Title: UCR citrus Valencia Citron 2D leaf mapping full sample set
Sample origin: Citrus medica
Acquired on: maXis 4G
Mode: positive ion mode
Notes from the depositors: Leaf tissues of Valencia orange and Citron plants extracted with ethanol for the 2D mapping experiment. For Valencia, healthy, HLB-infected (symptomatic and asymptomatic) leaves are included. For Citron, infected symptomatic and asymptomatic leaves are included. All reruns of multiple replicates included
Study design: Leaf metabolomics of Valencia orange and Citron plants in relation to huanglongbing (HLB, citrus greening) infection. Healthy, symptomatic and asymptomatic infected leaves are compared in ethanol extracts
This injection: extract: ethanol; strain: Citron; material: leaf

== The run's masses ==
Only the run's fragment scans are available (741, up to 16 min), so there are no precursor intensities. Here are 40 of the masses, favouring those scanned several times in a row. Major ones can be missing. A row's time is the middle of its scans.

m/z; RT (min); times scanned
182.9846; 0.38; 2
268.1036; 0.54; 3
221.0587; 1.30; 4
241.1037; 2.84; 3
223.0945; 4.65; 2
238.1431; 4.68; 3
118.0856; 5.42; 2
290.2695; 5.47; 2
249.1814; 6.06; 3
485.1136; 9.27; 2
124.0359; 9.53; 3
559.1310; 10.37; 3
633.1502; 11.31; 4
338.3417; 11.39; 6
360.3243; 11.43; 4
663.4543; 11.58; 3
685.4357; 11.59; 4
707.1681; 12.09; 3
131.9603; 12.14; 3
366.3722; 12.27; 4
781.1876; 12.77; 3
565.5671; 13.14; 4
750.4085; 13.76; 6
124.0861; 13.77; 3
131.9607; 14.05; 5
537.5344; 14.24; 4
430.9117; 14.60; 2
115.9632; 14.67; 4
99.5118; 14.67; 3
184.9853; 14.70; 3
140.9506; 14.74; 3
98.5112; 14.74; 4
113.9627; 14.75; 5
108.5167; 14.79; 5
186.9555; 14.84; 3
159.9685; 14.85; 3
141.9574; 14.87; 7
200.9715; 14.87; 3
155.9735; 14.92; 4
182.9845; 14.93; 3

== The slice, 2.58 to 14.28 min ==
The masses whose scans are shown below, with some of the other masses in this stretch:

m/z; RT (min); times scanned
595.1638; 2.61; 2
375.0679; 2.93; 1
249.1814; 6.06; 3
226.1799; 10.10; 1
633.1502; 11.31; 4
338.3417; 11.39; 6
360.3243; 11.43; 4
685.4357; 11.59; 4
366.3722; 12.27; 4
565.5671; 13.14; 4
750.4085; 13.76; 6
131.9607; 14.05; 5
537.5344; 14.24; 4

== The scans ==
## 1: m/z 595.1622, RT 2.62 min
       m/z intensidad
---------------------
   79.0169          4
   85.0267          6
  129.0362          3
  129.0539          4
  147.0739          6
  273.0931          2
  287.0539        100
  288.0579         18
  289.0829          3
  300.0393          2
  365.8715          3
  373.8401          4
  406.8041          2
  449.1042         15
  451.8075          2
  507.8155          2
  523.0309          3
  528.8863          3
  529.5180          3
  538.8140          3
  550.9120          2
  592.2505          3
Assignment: Ion formula C27H31O15+; adduct and structure open. Likely class: Flavonoids.
Annotated peaks: 449.1042 C21H21O11+ | 287.0539 C15H11O6+ | 129.0539 C6H9O3+

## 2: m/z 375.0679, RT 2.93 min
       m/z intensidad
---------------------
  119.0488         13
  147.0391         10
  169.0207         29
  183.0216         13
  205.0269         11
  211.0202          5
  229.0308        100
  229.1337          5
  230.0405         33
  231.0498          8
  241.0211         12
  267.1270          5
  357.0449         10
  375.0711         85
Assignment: Ion C16H16NaO9+, likely [M+Na]+ of C16H16O9; structure open.
Chance of each structure for C16H16O9 [M+Na]+: COC(=O)C(CC(=O)O)C(OC(=O)C=Cc1ccc(O)cc1)C(=O)O (in silico) (0.10) | COC(=O)CC(C(=O)O)C(OC(=O)C=Cc1ccc(O)cc1)C(=O)O (0.09) | something else (0.81)
Annotated peaks: 375.0711 precursor | 231.0498 C9H11O7+ | 229.0308 C7H10NaO7+ | 211.0202 C7H8NaO6+ | 119.0488 C8H7O+

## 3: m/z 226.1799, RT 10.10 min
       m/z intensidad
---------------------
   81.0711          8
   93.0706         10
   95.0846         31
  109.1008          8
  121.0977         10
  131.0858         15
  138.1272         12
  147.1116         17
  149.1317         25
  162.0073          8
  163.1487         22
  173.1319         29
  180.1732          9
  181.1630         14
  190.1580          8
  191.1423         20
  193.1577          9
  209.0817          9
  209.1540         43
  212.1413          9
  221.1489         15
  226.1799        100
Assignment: Ion formula C13H24NO2+; adduct and structure open.
Annotated peaks: 226.1799 precursor | 209.1540 C13H21O2+ | 191.1423 C13H19O+ | 190.1580 C13H20N+ | 180.1732 C12H22N+ | 173.1319 C13H17+ | 163.1487 C12H19+ | 149.1317 C11H17+ | 138.1272 C9H16N+ | 131.0858 C10H11+ | 109.1008 C8H13+ | 95.0846 C7H11+ | 93.0706 C7H9+

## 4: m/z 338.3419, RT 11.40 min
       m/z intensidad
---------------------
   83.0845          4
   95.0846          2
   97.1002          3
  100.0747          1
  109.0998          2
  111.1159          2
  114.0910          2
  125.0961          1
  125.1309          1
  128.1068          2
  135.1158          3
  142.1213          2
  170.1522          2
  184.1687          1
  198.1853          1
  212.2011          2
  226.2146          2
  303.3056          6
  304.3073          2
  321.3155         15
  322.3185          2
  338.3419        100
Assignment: Lipid FA 22:1 amide (C22H43NO, [M+H]+), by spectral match. (fatty acid amide).
Annotated peaks: 338.3419 precursor | 321.3155 C22H41O+ | 303.3056 C22H39+ | 226.2146 C14H28NO+ | 212.2011 C13H26NO+ | 198.1853 C12H24NO+ | 184.1687 C11H22NO+ | 170.1522 C10H20NO+ | 142.1213 C8H16NO+ | 135.1158 C10H15+ | 128.1068 C7H14NO+ | 125.1309 C9H17+ | 125.0961 C8H13O+ | 114.0910 C6H12NO+ | 111.1159 C8H15+ | 109.0998 C8H13+ | 100.0747 C5H10NO+ | 97.1002 C7H13+ | 95.0846 C7H11+ | 83.0845 C6H11+

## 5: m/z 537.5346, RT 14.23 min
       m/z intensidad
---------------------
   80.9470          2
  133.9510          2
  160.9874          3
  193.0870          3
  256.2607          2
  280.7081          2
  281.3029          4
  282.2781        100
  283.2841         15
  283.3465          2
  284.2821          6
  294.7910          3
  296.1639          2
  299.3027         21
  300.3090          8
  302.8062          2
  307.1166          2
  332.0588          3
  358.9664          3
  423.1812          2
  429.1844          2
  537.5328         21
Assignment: Ion C34H69N2O2+, likely [M+H]+ of C34H68N2O2; structure open. Likely class: Fatty Acyls.
Chance of each structure for C34H68N2O2 [M+H]+: N-[2-(hexadecanoylamino)ethyl]hexadecanamide, CCCCCCCCCCCCCCCC(=O)NCCNC(=O)CCCCCCCCCCCCCCC (0.55) | something else (0.45)
Annotated peaks: 537.5328 precursor | 299.3027 C18H39N2O+ | 282.2781 C18H36NO+

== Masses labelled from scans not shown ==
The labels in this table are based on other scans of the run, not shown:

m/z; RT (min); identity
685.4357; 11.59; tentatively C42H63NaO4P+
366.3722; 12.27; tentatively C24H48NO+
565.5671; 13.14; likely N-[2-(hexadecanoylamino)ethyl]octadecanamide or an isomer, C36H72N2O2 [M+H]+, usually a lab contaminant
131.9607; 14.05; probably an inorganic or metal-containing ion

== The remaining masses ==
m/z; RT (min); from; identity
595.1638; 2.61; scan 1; C27H31O15+
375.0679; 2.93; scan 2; probably C16H16O9 [M+Na]+
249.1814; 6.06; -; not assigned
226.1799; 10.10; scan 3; C13H24NO2+
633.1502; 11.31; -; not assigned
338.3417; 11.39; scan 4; putatively FA 22:1 amide, C22H43NO [M+H]+, usually a lab contaminant
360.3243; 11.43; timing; probably [M+Na]+ of the molecule that gives 338.3417 (putatively FA 22:1 amide), usually a lab contaminant
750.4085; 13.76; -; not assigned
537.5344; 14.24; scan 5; probably C34H68N2O2 [M+H]+

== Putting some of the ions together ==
- At 11.39 min, 2 masses probably come from one molecule, putatively FA 22:1 amide (C22H43NO), usually a lab contaminant: 338.3417 [M+H]+ and 360.3243 [M+Na]+.